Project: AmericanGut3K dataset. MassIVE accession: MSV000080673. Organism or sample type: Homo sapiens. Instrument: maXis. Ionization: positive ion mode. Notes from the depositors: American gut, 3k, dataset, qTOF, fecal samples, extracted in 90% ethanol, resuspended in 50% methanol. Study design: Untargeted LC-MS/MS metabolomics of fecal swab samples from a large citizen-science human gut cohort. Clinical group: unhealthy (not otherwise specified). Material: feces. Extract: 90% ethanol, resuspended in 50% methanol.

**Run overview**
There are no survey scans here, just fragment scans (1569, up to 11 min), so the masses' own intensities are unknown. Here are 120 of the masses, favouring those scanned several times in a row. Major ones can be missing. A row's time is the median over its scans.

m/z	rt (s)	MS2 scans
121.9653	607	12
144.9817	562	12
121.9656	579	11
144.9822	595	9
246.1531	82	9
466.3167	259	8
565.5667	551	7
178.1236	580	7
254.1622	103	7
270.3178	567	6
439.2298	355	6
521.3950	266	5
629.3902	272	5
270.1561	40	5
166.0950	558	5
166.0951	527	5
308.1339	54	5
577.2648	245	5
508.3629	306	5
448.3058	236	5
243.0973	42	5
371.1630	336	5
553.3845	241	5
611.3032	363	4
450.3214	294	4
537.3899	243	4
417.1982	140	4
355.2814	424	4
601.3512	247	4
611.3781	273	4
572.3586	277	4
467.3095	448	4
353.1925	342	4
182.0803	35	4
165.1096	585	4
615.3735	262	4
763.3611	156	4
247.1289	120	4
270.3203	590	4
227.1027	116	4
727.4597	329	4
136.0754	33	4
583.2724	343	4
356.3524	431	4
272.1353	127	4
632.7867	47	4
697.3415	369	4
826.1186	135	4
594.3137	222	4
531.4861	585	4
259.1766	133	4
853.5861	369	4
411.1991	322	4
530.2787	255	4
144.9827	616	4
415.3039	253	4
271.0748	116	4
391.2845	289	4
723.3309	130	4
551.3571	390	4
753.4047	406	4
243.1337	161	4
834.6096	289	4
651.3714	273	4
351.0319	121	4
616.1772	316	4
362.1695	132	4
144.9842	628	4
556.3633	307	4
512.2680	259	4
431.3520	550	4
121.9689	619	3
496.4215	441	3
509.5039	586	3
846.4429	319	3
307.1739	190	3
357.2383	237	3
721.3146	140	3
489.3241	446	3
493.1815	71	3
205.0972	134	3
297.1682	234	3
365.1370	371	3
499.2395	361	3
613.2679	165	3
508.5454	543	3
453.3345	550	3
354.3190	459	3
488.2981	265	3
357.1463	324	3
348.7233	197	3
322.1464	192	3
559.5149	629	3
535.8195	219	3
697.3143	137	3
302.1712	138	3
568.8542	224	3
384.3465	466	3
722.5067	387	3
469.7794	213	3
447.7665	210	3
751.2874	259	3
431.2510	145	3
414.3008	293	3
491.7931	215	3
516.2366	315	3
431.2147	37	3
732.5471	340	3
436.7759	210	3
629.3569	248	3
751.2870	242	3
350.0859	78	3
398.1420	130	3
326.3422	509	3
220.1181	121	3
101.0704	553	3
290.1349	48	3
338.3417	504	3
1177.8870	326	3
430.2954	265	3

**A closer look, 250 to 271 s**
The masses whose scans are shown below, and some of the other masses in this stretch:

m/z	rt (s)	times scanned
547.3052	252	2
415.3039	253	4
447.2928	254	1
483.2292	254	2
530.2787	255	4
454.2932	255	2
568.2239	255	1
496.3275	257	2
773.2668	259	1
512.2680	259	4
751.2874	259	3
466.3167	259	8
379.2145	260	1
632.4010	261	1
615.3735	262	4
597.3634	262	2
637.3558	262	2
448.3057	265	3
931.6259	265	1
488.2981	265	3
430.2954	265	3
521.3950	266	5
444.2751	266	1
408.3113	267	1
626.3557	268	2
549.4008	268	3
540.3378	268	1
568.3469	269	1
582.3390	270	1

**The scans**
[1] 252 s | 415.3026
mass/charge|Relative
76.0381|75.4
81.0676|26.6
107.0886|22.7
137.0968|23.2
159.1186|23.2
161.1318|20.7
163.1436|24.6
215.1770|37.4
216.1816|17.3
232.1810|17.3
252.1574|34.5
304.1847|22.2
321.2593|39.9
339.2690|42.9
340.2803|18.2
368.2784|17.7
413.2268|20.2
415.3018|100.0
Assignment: Small ions: 163.1436 C7H19N2O2+, 161.1318 C12H17+.

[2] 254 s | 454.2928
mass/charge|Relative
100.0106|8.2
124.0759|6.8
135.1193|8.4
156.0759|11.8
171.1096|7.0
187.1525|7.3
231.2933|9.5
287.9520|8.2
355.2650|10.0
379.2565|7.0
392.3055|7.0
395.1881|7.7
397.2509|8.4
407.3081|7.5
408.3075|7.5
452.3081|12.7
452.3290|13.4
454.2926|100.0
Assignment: Ion formula C26H41NNaO4+; adduct and structure open. This ion alone may not settle the call.

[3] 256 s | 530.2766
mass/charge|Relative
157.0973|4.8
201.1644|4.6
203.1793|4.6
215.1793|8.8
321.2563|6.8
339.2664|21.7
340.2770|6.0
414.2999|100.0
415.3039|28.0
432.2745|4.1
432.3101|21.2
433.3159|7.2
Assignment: Ion formula C26H44NO8S+; adduct and structure open.

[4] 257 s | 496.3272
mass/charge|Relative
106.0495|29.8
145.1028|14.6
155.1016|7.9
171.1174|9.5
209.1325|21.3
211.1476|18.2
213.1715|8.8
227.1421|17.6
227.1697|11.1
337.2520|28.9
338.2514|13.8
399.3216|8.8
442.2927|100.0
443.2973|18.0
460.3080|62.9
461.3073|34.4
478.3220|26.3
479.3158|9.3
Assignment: Ion C27H46NO7+, likely [M+H]+ of C27H45NO7; structure open.
Peak assignments:
m/z 442.2927 C24H42O7+•
m/z 337.2520 C24H33O+
m/z 227.1421 C16H19O+
m/z 211.1476 C16H19+
m/z 209.1325 C16H17+
m/z 171.1174 C13H15+
m/z 106.0495 C3H8NO3+

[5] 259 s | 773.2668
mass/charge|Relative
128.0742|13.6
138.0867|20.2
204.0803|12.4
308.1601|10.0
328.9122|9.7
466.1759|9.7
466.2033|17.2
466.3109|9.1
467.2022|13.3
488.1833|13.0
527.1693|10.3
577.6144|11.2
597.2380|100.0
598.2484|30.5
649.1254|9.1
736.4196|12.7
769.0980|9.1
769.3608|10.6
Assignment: Ion C39H43FN2NaO12+, likely [M+Na]+ of C39H43FN2O12; structure open. This ion alone may not settle the call.
Peak assignments:
m/z 466.2033 C21H33NNaO9+
m/z 204.0803 C15H10N+

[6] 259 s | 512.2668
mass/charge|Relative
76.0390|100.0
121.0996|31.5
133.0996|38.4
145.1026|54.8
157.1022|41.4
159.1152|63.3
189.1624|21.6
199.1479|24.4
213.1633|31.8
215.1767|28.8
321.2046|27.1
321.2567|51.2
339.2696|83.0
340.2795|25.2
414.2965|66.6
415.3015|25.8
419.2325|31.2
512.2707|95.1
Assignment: Small ions: 76.0390 C2H6NO2+.

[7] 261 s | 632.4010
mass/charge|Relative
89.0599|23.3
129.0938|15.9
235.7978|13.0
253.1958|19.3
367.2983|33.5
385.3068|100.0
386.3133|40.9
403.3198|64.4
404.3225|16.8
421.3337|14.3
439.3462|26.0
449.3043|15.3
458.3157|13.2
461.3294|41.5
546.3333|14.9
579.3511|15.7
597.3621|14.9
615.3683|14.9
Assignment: Ion formula probably C32H58NO11+. This ion alone may not settle the call.

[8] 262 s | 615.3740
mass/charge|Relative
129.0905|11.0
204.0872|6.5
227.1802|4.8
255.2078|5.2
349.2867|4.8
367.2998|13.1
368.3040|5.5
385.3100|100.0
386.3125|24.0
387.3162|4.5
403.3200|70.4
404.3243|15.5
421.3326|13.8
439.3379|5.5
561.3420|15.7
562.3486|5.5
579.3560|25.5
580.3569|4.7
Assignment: Ion C32H55O11+, likely [M+H]+ of C32H54O11; structure open. Likely class: Steroids and steroid derivatives. A better scan would help confirm this.
Peak assignments:
m/z 561.3420 C32H49O8+ (3 H2O lost)
m/z 403.3200 C26H43O3+
m/z 385.3100 C26H41O2+
m/z 129.0905 C7H13O2+

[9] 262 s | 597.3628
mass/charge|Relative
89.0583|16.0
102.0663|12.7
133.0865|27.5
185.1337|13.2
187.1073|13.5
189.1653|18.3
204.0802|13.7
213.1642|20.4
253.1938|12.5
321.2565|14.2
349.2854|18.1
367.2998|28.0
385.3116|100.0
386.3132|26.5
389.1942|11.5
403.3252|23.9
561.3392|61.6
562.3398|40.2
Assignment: Comes out with scan 8, and the two masses fit one molecule, C32H54O11, as [M+H]+ there and [M+H-H2O]+ here. The ion is then C32H53O10+.

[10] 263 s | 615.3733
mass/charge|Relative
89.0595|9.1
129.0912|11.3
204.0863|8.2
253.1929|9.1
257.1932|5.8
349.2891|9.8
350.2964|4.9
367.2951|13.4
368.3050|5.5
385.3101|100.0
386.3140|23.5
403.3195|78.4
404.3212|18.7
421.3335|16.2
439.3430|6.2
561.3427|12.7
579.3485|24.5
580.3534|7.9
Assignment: Ion C32H55O11+, likely [M+H]+ of C32H54O11; structure open. Likely class: Steroids and steroid derivatives. A better scan would help confirm this.
Peak assignments:
m/z 561.3427 C32H49O8+ (3 H2O lost)
m/z 403.3195 C26H43O3+
m/z 385.3101 C26H41O2+
m/z 129.0912 C7H13O2+
m/z 89.0595 C4H9O2+

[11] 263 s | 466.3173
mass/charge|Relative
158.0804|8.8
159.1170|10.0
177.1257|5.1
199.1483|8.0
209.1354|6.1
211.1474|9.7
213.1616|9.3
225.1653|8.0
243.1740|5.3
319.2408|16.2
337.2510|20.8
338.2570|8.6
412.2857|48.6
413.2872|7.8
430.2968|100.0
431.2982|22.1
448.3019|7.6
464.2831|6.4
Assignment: Ion formula C26H44NO6+; adduct and structure open. A better scan would help confirm this.

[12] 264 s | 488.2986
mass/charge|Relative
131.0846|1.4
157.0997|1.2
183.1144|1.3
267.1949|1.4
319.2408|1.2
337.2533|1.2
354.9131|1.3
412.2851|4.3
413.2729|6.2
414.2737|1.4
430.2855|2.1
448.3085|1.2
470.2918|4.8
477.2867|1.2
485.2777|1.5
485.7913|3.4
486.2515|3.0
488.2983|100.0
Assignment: [M+Na]+ of C26H43NO6; a weak lead is glycocholic acid, CC(CCC(=O)NCC(=O)O)C1CCC2C3C(O)CC4CC(O)CCC4(C)C3CC(O)C12C or something close to it.

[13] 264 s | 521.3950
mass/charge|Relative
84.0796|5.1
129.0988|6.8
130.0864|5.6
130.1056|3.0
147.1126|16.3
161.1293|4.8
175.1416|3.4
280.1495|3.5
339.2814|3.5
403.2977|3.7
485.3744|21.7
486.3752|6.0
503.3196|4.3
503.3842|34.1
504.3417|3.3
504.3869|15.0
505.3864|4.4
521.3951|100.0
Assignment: [M+H]+ of C30H52N2O5; a weak lead is Lys-DCA, CC(CCC(=O)NC(CCCCN)C(=O)O)C1CCC2C3CCC4CC(O)CCC4(C)C3CC(O)C12C or something close to it.

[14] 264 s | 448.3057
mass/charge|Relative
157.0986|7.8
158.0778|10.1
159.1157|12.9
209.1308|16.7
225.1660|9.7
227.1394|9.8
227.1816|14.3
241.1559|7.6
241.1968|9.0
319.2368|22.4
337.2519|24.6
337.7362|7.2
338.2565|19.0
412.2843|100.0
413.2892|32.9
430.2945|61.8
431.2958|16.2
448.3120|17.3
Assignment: [M+H-H2O]+ of C26H43NO6; a weak lead is glycocholic acid, CC(CCC(=O)NCC(=O)O)C1CCC2C3C(O)CC4CC(O)CCC4(C)C3CC(O)C12C or something close to it. A better scan would help confirm this.
Peak assignments:
m/z 430.2945 C26H40NO4+ (H2O lost)
m/z 412.2843 C26H38NO3+ (2 H2O lost)
m/z 337.2519 C24H33O+
m/z 159.1157 C12H15+

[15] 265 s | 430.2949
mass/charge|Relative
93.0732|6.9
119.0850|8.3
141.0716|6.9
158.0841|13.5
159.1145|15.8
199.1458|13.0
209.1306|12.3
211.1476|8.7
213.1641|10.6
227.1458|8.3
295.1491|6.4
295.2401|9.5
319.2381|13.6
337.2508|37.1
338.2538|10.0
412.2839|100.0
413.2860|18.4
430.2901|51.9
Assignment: Elutes with scan 14, and together they fit one molecule, C26H43NO6, as [M+H-H2O]+ there and [M+H-2H2O]+ here. Without that clue: Precursor loses H2O to 412.2839. Small ions: 119.0850 C9H11+.

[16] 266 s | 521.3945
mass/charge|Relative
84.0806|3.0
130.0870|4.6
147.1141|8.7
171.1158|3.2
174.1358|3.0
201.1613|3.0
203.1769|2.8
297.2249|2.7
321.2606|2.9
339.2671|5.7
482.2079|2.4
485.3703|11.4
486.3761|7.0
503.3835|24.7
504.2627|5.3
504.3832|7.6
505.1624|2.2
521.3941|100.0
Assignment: [M+H]+ of C30H52N2O5; a weak lead is Lys-DCA, CC(CCC(=O)NC(CCCCN)C(=O)O)C1CCC2C3CCC4CC(O)CCC4(C)C3CC(O)C12C or something close to it.

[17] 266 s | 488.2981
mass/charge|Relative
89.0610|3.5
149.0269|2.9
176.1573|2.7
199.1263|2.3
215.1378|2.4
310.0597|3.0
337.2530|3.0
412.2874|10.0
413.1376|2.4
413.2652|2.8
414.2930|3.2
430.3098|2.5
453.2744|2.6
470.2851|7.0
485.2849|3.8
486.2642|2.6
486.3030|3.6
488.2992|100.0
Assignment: Ion formula probably C26H43NNaO6+.

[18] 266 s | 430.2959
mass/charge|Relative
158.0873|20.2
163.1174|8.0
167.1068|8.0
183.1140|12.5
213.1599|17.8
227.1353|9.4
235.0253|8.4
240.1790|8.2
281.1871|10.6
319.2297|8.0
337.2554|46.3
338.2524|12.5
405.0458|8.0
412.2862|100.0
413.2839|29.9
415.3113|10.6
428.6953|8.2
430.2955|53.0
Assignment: Elutes with scan 14, and together they fit one molecule, C26H43NO6, as [M+H-H2O]+ there and [M+H-2H2O]+ here. The ion is then C26H40NO4+.

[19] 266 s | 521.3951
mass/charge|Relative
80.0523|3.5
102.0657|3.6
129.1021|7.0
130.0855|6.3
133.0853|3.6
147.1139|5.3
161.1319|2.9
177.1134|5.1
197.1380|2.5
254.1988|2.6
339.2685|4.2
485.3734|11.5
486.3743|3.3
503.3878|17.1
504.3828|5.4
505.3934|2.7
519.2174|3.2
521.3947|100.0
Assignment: Ion C30H53N2O5+, likely [M+H]+ of C30H52N2O5; structure open.

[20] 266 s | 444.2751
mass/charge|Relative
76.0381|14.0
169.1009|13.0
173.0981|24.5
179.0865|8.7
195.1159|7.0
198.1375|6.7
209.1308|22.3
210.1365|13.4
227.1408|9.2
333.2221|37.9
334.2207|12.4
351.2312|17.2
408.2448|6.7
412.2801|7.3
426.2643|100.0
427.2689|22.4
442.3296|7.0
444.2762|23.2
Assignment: Precursor loses H2O to 426.2643. Small ions: 169.1009 C13H13+.

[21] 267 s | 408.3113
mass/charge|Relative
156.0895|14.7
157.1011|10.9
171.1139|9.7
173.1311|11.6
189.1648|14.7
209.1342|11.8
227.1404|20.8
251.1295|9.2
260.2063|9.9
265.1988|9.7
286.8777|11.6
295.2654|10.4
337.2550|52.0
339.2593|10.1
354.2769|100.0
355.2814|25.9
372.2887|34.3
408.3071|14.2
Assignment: Ion C24H42NO4+, likely [M+H]+ of C24H41NO4; structure open.

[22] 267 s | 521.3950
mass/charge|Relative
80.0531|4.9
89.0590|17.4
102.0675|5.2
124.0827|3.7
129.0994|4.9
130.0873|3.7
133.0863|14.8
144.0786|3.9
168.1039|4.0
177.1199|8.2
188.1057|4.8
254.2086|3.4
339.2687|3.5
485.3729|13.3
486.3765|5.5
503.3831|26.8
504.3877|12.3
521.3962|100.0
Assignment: Ion C30H53N2O5+, likely [M+H]+ of C30H52N2O5; structure open.
Peak assignments:
m/z 521.3962 C30H53N2O5+ (precursor)
m/z 503.3831 C30H51N2O4+ (H2O lost)
m/z 485.3729 C30H49N2O3+ (2 H2O lost)
m/z 188.1057 C12H14NO+

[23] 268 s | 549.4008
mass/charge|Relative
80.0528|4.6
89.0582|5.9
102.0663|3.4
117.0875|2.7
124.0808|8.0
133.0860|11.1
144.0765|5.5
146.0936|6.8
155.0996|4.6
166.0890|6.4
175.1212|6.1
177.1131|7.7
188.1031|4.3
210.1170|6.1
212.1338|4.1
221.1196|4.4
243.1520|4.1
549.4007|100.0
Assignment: Small ions: 144.0765 C5H10N3O2+, 133.0860 C6H13O3+, 102.0663 C3H8N3O+.

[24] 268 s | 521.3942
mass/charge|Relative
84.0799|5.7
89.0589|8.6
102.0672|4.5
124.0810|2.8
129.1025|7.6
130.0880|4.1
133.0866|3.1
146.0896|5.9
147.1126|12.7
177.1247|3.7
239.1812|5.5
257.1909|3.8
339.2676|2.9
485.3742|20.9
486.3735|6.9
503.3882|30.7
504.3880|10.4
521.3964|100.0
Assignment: Ion formula probably C30H53N2O5+.

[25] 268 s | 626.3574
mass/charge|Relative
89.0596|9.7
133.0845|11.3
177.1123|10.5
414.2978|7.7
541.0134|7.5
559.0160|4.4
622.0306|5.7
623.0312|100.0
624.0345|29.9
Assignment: Ion formula probably C29H56NO11S+. This spectrum alone may not be enough to confirm it. Much of the strong signal is not assigned to this ion.

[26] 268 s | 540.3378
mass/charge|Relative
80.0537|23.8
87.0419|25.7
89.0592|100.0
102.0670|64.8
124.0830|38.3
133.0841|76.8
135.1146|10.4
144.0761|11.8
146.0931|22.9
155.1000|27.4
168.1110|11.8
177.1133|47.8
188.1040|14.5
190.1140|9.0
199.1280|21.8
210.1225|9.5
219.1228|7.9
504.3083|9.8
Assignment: Small ions: 144.0761 C5H10N3O2+, 89.0592 C4H9O2+.

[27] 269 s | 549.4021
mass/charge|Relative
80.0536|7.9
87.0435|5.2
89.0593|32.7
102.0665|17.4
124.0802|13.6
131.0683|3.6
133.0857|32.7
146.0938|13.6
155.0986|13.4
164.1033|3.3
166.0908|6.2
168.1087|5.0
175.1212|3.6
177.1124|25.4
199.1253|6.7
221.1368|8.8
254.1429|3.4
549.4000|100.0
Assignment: Small ions: 133.0857 C6H13O3+, 89.0593 C4H9O2+, 87.0435 C4H7O2+.

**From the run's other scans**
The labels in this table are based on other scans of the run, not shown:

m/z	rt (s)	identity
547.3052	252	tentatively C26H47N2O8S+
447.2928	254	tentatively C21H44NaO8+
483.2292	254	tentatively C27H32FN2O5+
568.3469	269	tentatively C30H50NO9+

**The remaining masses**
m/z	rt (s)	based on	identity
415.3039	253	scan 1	unknown
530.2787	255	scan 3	probably C26H44NO8S+
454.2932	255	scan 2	probably C26H41NNaO4+
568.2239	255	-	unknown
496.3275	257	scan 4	probably C27H45NO7 [M+H]+
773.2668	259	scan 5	probably C39H43FN2O12 [M+Na]+
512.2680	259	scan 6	unknown
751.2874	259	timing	probably [M+H]+ of the molecule that gives 773.2668 (C39H43FN2O12)
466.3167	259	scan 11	probably C26H44NO6+
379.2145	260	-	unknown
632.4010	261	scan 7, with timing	probably [M+NH4]+ of the molecule that gives 615.3735 (C32H54O11)
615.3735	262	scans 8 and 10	probably C32H54O11 [M+H]+
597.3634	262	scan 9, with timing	probably [M+H-H2O]+ of the molecule that gives 615.3735 (C32H54O11)
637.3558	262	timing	probably [M+Na]+ of the molecule that gives 615.3735 (C32H54O11)
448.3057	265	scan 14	tentatively glycocholic acid or an isomer, C26H43NO6 [M+H-H2O]+
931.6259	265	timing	probably [2M+H]+ of the molecule that gives 488.2981 (tentatively glycocholic acid or an isomer)
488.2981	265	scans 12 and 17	tentatively glycocholic acid or an isomer, C26H43NO6 [M+Na]+
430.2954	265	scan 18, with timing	probably [M+H-2H2O]+ of the molecule that gives 448.3057 (tentatively glycocholic acid or an isomer)
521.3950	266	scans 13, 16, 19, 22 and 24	tentatively Lys-DCA or an isomer, C30H52N2O5 [M+H]+
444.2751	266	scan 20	unknown
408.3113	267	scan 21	probably C24H41NO4 [M+H]+
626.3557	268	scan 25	tentatively C29H56NO11S+ (the spectrum may be mixed)
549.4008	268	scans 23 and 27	unknown
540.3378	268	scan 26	unknown
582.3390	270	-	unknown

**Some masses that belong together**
- At 259 s, 2 masses probably come from one molecule, C39H43FN2O12: 773.2668 [M+Na]+ and 751.2874 [M+H]+.
- At 262 s, 4 masses probably come from one molecule, C32H54O11: 615.3735 [M+H]+, 637.3558 [M+Na]+, 632.4010 [M+NH4]+ and 597.3634 [M+H-H2O]+.
- At 265 s, 2 masses probably come from one molecule, tentatively glycocholic acid or an isomer (C26H43NO6): 448.3057 [M+H-H2O]+ and 430.2954 [M+H-2H2O]+.
- At 265 s, 2 masses probably come from one molecule, tentatively glycocholic acid or an isomer (C26H43NO6): 488.2981 [M+Na]+ and 931.6259 [2M+H]+.